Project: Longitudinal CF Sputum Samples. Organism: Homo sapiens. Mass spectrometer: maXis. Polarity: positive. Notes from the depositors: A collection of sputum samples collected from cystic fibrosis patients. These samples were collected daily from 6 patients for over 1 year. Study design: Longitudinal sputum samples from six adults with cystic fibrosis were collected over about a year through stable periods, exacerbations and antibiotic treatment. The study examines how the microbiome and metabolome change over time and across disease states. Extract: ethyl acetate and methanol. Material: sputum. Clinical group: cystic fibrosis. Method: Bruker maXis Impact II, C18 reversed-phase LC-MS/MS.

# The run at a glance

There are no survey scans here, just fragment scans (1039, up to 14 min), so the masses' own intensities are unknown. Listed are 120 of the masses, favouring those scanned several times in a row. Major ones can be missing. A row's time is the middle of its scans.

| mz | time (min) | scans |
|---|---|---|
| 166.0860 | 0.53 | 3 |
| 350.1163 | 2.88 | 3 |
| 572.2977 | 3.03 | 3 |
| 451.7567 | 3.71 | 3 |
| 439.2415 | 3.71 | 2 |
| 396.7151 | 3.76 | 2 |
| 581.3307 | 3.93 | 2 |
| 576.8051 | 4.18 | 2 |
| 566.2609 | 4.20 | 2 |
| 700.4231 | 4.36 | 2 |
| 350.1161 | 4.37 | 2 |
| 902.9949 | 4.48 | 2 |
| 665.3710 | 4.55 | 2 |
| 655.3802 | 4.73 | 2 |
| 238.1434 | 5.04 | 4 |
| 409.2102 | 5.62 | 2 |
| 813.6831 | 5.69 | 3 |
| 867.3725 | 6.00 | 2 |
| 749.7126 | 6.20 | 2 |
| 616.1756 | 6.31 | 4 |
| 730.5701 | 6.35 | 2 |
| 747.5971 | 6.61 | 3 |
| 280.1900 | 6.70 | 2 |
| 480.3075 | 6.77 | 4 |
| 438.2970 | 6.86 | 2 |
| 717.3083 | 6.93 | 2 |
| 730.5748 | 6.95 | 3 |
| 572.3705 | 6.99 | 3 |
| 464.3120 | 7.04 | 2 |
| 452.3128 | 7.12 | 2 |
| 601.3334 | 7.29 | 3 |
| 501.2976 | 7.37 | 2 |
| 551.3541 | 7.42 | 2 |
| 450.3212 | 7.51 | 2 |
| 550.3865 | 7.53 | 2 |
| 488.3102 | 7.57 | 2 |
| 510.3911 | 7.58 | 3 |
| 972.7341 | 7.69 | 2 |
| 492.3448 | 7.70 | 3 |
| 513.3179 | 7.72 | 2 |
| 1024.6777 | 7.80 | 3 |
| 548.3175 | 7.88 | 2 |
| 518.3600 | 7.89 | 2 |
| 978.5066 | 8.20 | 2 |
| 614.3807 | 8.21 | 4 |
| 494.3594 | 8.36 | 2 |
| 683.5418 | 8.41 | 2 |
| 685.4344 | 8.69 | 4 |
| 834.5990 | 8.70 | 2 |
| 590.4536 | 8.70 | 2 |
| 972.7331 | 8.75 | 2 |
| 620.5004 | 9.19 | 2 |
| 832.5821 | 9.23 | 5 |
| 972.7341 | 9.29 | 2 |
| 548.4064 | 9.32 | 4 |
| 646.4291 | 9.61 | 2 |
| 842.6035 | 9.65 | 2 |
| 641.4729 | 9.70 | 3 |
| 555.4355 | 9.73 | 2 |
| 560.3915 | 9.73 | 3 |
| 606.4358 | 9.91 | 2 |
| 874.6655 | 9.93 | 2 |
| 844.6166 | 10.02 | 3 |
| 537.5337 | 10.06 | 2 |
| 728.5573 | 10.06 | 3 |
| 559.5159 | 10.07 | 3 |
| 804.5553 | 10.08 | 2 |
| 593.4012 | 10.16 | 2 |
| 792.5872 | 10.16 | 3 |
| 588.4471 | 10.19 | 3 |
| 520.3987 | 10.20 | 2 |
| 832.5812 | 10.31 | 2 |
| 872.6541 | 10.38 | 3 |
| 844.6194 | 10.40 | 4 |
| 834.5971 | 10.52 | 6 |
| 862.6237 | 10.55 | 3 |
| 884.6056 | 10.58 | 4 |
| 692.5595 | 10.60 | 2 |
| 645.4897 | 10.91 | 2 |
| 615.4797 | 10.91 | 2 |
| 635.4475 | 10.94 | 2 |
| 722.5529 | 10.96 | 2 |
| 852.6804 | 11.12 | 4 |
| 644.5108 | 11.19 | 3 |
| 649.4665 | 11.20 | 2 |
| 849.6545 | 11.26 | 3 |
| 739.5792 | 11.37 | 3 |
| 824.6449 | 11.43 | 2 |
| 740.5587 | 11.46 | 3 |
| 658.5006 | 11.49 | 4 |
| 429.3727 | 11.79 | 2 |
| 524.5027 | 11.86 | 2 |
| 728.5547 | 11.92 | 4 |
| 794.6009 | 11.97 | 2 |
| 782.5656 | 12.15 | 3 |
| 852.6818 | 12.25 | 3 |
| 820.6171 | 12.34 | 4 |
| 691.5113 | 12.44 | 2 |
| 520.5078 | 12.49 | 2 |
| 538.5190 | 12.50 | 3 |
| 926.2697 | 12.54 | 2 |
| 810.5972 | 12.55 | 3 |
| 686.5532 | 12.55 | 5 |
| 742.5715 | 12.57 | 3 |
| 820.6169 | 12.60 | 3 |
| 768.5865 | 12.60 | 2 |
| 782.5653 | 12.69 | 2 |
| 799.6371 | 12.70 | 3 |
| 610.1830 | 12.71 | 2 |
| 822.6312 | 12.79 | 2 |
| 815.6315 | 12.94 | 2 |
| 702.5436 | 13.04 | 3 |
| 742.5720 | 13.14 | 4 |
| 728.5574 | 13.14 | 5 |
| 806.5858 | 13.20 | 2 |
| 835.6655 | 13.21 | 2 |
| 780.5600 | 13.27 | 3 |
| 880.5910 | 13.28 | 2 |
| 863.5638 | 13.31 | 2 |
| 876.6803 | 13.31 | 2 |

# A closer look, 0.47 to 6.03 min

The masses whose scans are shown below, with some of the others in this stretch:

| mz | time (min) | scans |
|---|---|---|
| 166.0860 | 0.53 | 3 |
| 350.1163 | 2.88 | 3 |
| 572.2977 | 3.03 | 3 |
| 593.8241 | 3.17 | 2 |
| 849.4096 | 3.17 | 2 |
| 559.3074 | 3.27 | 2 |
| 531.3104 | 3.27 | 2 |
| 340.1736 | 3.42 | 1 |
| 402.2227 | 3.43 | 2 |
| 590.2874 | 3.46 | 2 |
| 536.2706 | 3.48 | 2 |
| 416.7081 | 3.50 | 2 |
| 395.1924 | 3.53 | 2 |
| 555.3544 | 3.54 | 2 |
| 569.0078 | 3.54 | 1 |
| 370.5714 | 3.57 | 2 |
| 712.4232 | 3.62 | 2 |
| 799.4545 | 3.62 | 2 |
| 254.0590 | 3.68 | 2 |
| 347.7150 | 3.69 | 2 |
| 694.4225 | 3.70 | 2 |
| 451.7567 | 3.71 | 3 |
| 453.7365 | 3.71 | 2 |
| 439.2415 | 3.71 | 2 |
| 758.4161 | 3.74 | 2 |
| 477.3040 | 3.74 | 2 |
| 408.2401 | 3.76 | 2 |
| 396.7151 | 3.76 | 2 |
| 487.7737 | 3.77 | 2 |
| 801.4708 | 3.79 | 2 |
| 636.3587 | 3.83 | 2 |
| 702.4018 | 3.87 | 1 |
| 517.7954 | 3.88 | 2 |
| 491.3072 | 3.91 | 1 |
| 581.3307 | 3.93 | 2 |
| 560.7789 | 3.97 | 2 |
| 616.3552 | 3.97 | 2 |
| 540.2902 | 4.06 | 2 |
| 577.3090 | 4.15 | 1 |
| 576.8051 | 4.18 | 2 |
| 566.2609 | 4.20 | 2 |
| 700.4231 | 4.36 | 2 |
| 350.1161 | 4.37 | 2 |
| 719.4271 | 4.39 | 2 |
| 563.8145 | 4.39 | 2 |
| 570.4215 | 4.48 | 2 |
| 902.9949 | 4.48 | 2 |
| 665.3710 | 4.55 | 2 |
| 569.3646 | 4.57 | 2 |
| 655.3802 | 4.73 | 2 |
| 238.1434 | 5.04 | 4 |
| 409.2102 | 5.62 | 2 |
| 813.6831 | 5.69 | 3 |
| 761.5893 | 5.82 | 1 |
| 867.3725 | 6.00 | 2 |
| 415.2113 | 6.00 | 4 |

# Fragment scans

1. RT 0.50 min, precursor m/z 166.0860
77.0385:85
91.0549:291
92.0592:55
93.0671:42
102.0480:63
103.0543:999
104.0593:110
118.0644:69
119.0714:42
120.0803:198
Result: C9H11NO2, [M+H]+: Phenylalanine or an isomer (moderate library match). NC(Cc1ccccc1)C(=O)O. (Carboxylic acids and derivatives).
Assigned peaks:
  77.0385 C6H5+ (C3H7NO2 lost)
  91.0549 C7H7+ (C2H5NO2 lost)
  103.0543 C8H7+ (CH5NO2 lost)
  118.0644 C8H8N+ (CH4O2 lost)
  120.0803 C8H10N+ (CH2O2 lost)

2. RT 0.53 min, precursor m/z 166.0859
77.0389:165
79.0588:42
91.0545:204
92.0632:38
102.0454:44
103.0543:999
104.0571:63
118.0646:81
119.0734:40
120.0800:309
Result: Putatively Phenylalanine (C9H11NO2, [M+H]+): NC(Cc1ccccc1)C(=O)O. Compound class: Organic acids and derivatives / Carboxylic acids and derivatives.
Assigned peaks:
  77.0389 C6H5+ phenyl
  91.0545 C7H7+ benzyl/tropylium
  103.0543 C8H7+ (CH5NO2 lost)
  118.0646 C8H8N+ (CH4O2 lost)
  120.0800 C8H10N+ phenylalanine immonium

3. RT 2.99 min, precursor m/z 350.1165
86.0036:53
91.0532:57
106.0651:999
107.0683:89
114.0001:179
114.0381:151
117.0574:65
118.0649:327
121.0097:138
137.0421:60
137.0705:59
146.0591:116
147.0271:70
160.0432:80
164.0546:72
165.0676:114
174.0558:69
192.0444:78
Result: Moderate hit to Ampicillin, CC1(C)SC2C(NC(=O)C(N)c3ccccc3)C(=O)N2C1C(=O)O; C16H19N3O4S as [M+H]+. The formula is firmer than the structure. Compound class: Lactams.
Assigned peaks:
  91.0532 C7H7+
  106.0651 C7H8N+
  114.0001 C4H4NOS+
  114.0381 C5H8NS+
  118.0649 C8H8N+
  121.0097 C7H5S+
  137.0421 C8H9S+
  137.0705 C7H9N2O+
  146.0591 C9H8NO+
  160.0432 C6H10NO2S+
  165.0676 C5H13N2O2S+
  174.0558 C10H8NO2+

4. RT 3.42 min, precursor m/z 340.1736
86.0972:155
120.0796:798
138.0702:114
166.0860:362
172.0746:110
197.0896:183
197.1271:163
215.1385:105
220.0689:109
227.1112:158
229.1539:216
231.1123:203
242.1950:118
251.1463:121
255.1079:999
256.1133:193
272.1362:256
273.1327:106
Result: Losses from the precursor: H3PO4 to 242.1950. Low-mass fragments fit 86.0972 C5H12N+.

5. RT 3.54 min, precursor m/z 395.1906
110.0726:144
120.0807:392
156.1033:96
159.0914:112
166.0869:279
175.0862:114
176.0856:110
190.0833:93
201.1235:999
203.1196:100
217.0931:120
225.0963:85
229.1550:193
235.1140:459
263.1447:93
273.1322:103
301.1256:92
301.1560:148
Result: Low-mass fragments fit 120.0807 C8H10N+.

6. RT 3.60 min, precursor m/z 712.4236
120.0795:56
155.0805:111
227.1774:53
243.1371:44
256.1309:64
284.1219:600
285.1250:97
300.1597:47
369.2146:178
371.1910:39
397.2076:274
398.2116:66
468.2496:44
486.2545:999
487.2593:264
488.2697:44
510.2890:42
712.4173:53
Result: Likely formula C33H57N7O10 ([M+H]+, ion C33H58N7O10+). Estimated probability 0.91. Class: Carboxylic acids and derivatives.
Assigned peaks:
  120.0795 C8H10N+
  155.0805 C7H11N2O2+
  227.1774 C17H23+
  243.1371 C16H19O2+
  468.2496 C19H38N3O10+
  712.4173 precursor

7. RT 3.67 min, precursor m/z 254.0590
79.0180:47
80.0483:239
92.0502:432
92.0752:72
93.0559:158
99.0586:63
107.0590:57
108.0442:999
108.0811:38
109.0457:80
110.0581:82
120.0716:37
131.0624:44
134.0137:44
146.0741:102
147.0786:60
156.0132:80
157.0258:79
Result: Likely formula C10H11N3O3S ([M+H]+, ion C10H12N3O3S+). Estimated probability 0.98. Class: Benzene and substituted derivatives.
Assigned peaks:
  79.0180 C5H3O+
  80.0483 C5H6N+
  92.0502 C6H6N+
  107.0590 C6H7N2+
  108.0442 C6H6NO+

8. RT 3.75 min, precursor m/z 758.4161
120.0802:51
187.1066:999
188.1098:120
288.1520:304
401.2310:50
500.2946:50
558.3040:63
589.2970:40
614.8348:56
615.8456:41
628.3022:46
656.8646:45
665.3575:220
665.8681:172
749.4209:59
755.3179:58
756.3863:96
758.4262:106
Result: Formula C41H50F3N9O2 ([M+H]+), rings plus double bonds: 20. No structure assigned.
Assigned peaks:
  628.3022 C35H37F3N7O+

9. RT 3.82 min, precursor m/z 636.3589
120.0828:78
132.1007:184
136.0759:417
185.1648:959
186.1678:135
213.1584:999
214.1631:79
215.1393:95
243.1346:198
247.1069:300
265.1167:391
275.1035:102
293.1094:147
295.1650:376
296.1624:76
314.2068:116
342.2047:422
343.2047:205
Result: Likely formula C31H49N5O9 ([M+H]+, ion C31H50N5O9+). Estimated probability 0.98.
Assigned peaks:
  132.1007 C6H14NO2+
  136.0759 C8H10NO+
  185.1648 C10H21N2O+
  213.1584 C11H21N2O2+
  215.1393 C10H19N2O3+
  243.1346 C11H19N2O4+
  247.1069 C13H15N2O3+
  265.1167 C13H17N2O4+
  293.1094 C9H17N4O7+
  295.1650 C15H23N2O4+
  314.2068 C15H28N3O4+
  342.2047 C21H28NO3+

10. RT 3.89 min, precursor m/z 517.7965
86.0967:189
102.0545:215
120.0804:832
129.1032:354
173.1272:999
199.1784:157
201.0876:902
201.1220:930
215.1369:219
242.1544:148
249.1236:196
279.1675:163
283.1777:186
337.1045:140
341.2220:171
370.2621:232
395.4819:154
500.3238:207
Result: Low-mass fragments fit 129.1032 C6H13N2O+, 120.0804 C8H10N+, 102.0545 C4H8NO2+, 86.0967 C5H12N+.

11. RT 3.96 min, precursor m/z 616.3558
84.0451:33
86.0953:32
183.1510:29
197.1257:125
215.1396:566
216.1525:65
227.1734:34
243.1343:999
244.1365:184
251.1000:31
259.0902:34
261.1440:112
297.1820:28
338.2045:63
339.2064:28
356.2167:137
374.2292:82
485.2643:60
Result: Likely formula C28H49N5O10 ([M+H]+, ion C28H50N5O10+). Estimated probability 0.95.
Assigned peaks:
  215.1396 C10H19N2O3+
  243.1343 C11H19N2O4+
  261.1440 C11H21N2O5+
  356.2167 C17H30N3O5+
  485.2643 C27H37N2O6+

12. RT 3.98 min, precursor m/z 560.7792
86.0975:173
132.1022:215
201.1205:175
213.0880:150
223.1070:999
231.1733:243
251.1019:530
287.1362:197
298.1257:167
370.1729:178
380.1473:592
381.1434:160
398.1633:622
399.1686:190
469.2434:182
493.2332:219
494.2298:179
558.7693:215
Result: Low-mass fragments fit 86.0975 C5H12N+.

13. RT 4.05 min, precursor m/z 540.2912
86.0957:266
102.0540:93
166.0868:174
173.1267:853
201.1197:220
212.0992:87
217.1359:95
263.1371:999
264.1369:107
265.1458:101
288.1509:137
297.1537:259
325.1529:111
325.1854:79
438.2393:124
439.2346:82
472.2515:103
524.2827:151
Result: Low-mass fragments fit 102.0540 C4H8NO2+, 86.0957 C5H12N+.

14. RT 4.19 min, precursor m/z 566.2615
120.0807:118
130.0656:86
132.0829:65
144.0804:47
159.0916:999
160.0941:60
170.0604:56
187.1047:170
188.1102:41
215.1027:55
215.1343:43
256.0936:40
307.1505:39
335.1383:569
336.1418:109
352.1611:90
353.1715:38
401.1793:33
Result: Likely formula C29H35N5O7 ([M+H]+, ion C29H36N5O7+). Estimated probability 0.94. Class: Polypeptides.
Assigned peaks:
  120.0807 C8H10N+
  130.0656 C9H8N+
  144.0804 C10H10N+
  159.0916 C10H11N2+
  170.0604 C11H8NO+
  215.1027 C9H15N2O4+
  335.1383 C20H19N2O3+
  352.1611 C15H22N5O5+
Ranked candidates for C29H35N5O7 [M+H]+:
  CC(C)C(NC(=O)C(N)CC(=O)O)C(=O)NC(Cc1c[nH]c2ccccc12)C(=O)NC(Cc1ccccc1)C(=O)O (in silico) 0.13
  CC(C)C(N)C(=O)NC(CC(=O)O)C(=O)NC(Cc1c[nH]c2ccccc12)C(=O)NC(Cc1ccccc1)C(=O)O (in silico) 0.05
  not listed 0.82

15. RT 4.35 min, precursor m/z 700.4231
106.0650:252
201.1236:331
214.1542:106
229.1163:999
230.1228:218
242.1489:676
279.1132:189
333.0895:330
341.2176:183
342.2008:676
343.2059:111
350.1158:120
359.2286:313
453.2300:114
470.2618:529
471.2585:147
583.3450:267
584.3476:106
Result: Ion formula C32H58N7O10+; adduct and structure open. Estimated probability 0.96. Class: Carboxylic acids and derivatives.
Assigned peaks:
  106.0650 C7H8N+
  201.1236 C9H17N2O3+
  214.1542 C10H20N3O2+
  230.1228 C8H16N5O3+
  242.1489 C11H20N3O3+
  279.1132 C17H15N2O2+
  470.2618 C21H36N5O7+

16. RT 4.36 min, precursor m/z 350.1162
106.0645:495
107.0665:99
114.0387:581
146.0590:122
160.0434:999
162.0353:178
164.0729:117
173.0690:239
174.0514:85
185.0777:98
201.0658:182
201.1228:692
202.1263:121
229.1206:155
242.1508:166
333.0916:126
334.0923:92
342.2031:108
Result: [M+H]+ of C16H19N3O4S; a weak lead is Ampicillin, CC1(C)SC2C(NC(=O)C(N)c3ccccc3)C(=O)N2C1C(=O)O or something close to it. Estimated probability 0.58. Class: Lactams.
Assigned peaks:
  106.0645 C7H8N+
  146.0590 C9H8NO+
  160.0434 C6H10NO2S+
  162.0353 C9H8NS+
  164.0729 C6H14NO2S+
  173.0690 C10H9N2O+
  174.0514 C5H8N3O4+
  201.0658 C11H9N2O2+
  229.1206 C15H17O2+
  333.0916 C16H17N2O4S+ (NH3 lost)

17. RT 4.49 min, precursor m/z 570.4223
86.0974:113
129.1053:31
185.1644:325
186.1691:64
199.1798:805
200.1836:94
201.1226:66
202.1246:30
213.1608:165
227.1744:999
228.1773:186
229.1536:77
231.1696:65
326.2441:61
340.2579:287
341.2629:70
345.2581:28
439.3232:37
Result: Likely formula C29H55N5O6 ([M+H]+, ion C29H56N5O6+). Estimated probability 0.95.
Assigned peaks:
  86.0974 C5H12N+
  185.1644 C10H21N2O+
  199.1798 C11H23N2O+
  201.1226 C9H17N2O3+
  213.1608 C11H21N2O2+
  227.1744 C12H23N2O2+
  229.1536 C11H21N2O3+
  231.1696 C11H23N2O3+
  326.2441 C17H32N3O3+
  340.2579 C18H34N3O3+

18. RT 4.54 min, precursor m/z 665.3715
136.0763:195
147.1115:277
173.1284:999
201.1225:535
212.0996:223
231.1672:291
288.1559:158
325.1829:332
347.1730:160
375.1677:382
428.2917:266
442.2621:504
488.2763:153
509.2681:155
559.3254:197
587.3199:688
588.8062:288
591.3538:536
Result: Losses from the precursor: C6H6 to 587.3199. Low-mass fragments fit 147.1115 C6H15N2O2+, 136.0763 C8H10NO+.

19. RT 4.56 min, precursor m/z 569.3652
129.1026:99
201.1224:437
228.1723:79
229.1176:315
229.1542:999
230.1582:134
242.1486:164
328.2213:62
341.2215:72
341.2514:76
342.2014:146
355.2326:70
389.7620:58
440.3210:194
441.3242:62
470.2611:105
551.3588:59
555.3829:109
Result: Likely formula C27H48N6O7 ([M+H]+, ion C27H49N6O7+). Estimated probability 0.84. Class: Polypeptides. A better scan would help confirm this.
Assigned peaks:
  129.1026 C6H13N2O+
  201.1224 C9H17N2O3+
  228.1723 C16H22N+
  229.1542 C11H21N2O3+
  242.1486 C11H20N3O3+
  328.2213 C16H30N3O4+
  342.2014 C16H28N3O5+
  355.2326 C17H31N4O4+
  440.3210 C22H42N5O4+
  470.2611 C21H36N5O7+ (C6H13N lost)

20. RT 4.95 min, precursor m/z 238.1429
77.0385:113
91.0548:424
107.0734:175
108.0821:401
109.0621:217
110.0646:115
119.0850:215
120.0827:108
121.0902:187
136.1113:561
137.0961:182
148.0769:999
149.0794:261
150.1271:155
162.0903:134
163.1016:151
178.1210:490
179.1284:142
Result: Likely formula C13H19NO3 ([M+H]+, ion C13H20NO3+). Estimated probability 0.91.
Assigned peaks:
  77.0385 C6H5+
  91.0548 C7H7+
  119.0850 C9H11+
  136.1113 C9H14N+
  137.0961 C9H13O+
  150.1271 C10H16N+ (C3H4O3 lost)
  162.0903 C10H12NO+ (C3H8O2 lost)
  178.1210 C11H16NO+ (C2H4O2 lost)

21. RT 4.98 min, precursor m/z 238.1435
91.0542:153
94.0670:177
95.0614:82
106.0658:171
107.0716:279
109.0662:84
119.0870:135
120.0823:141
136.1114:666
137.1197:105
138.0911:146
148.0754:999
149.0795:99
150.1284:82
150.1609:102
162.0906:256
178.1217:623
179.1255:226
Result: Likely formula C13H19NO3 ([M+H]+, ion C13H20NO3+). Estimated probability 0.92.
Assigned peaks:
  91.0542 C7H7+
  106.0658 C7H8N+
  136.1114 C9H14N+
  138.0911 C8H12NO+
  148.0754 C9H10NO+ (C4H10O2 lost)
  150.1284 C10H16N+ (C3H4O3 lost)
  162.0906 C10H12NO+ (C3H8O2 lost)
  178.1217 C11H16NO+ (C2H4O2 lost)

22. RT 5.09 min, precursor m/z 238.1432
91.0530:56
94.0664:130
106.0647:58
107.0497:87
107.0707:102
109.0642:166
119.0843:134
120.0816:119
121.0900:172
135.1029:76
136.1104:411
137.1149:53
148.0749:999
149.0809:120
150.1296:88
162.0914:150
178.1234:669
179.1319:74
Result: Likely formula C13H19NO3 ([M+H]+, ion C13H20NO3+). Estimated probability 0.93.
Assigned peaks:
  91.0530 C7H7+
  106.0647 C7H8N+
  107.0497 C7H7O+
  107.0707 C4H11O3+
  109.0642 C7H9O+
  119.0843 C9H11+
  120.0816 C8H10N+
  136.1104 C9H14N+
  148.0749 C9H10NO+ (C4H10O2 lost)
  162.0914 C10H12NO+ (C3H8O2 lost)
  178.1234 C11H16NO+ (C2H4O2 lost)

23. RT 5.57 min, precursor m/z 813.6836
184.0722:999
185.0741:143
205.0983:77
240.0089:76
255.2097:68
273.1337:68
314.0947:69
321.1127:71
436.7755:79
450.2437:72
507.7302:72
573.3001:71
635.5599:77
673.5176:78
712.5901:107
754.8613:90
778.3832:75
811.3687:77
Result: sphingomyelin; SM 42:2;O2; C47H93N2O6P; [M+H]+.
Assigned peaks:
  255.2097 C19H27+

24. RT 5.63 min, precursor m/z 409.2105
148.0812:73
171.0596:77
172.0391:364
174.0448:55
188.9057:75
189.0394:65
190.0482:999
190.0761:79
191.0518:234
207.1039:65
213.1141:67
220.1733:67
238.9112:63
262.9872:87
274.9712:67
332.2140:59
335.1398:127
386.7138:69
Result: Best ion formula, uncertain: C24H29N2O4+. A better scan would help confirm this. Estimated probability 0.77.
Assigned peaks:
  172.0391 C10H6NO2+
  190.0482 C10H8NO3+
  335.1398 C20H19N2O3+ (C4H10O lost)

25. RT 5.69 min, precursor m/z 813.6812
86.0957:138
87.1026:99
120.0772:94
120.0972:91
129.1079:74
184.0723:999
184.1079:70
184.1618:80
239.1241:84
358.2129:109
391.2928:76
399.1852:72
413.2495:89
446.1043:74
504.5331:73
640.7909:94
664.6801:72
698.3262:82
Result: [M+H]+ of SM 42:2;O2, C47H93N2O6P (rule-based lipid annotation).
Assigned peaks:
  86.0957 C5H12N+
  184.1079 C6H19NO3P+

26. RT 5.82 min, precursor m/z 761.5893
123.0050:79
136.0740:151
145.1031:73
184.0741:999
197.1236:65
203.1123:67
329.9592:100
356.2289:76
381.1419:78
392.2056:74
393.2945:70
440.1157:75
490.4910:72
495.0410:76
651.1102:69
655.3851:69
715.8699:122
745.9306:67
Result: Best ion formula, uncertain: C42H83NO8P+. What was isolated is the M+1 isotope of that ion. Estimated probability 0.58.

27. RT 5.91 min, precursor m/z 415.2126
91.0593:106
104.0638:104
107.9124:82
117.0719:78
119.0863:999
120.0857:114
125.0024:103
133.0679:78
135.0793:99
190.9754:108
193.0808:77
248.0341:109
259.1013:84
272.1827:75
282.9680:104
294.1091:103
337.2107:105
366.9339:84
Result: Best ion formula, uncertain: C24H31O6+. Estimated probability 0.59.
Assigned peaks:
  119.0863 C9H11+
  135.0793 C9H11O+
Ranked candidates for C24H30O6 [M+H]+:
  Dimethyldibenzylidene sorbitol, Cc1ccc(C2OC3COC(c4ccc(C)c(C)c4)OC3C(C(O)CO)O2)cc1C 0.06
  CCc1ccc(C2OC3COC(c4ccc(CC)cc4)OC3C(C(O)CO)O2)cc1 0.04
  not listed 0.90

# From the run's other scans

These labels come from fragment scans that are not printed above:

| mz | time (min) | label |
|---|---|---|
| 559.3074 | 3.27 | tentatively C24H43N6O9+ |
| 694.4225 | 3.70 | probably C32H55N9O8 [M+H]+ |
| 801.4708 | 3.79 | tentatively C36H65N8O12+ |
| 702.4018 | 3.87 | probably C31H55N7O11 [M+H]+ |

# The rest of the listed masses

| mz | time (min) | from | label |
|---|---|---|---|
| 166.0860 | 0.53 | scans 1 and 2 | putatively Phenylalanine, C9H11NO2 [M+H]+ |
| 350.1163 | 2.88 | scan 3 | tentatively Ampicillin or an isomer, C16H19N3O4S [M+H]+ |
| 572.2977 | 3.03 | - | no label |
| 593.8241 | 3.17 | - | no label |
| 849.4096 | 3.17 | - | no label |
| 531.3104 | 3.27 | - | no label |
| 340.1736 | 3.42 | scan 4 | no label |
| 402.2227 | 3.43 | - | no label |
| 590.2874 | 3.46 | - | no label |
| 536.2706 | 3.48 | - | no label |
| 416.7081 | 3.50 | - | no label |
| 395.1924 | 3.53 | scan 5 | no label |
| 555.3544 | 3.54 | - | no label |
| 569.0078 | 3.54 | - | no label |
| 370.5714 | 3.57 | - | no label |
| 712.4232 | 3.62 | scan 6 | probably C33H57N7O10 [M+H]+ |
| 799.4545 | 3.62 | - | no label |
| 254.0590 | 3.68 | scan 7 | probably C10H11N3O3S [M+H]+ |
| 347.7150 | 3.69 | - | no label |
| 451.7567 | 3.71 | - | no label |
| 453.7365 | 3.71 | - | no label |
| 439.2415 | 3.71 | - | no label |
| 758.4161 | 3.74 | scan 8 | probably C41H50F3N9O2 [M+H]+ |
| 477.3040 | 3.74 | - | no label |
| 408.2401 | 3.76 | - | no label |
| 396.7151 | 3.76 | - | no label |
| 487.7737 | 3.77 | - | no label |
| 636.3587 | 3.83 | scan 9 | probably C31H49N5O9 [M+H]+ |
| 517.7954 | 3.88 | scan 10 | no label |
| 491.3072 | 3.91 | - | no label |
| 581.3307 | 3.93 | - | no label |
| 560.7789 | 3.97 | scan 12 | no label |
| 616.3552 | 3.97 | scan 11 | probably C28H49N5O10 [M+H]+ |
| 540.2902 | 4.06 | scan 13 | no label |
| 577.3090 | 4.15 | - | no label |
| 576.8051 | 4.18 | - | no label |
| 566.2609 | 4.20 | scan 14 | probably C29H35N5O7 [M+H]+ |
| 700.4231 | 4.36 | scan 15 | C32H58N7O10+ |
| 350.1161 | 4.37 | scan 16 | tentatively Ampicillin or an isomer, C16H19N3O4S [M+H]+ |
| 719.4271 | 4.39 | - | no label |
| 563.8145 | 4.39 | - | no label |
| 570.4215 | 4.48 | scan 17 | probably C29H55N5O6 [M+H]+ |
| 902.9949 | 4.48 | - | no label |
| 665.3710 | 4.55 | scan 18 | no label |
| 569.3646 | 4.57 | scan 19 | probably C27H48N6O7 [M+H]+ |
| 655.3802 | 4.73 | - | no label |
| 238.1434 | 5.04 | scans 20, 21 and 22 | probably C13H19NO3 [M+H]+ |
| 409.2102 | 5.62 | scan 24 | tentatively C24H29N2O4+ |
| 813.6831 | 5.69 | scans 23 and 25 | SM 42:2;O2, C47H93N2O6P [M+H]+ |
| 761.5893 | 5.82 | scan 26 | perhaps an isotope peak of C42H83NO8P+ |
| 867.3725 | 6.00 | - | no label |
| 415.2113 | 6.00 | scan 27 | tentatively C24H31O6+ |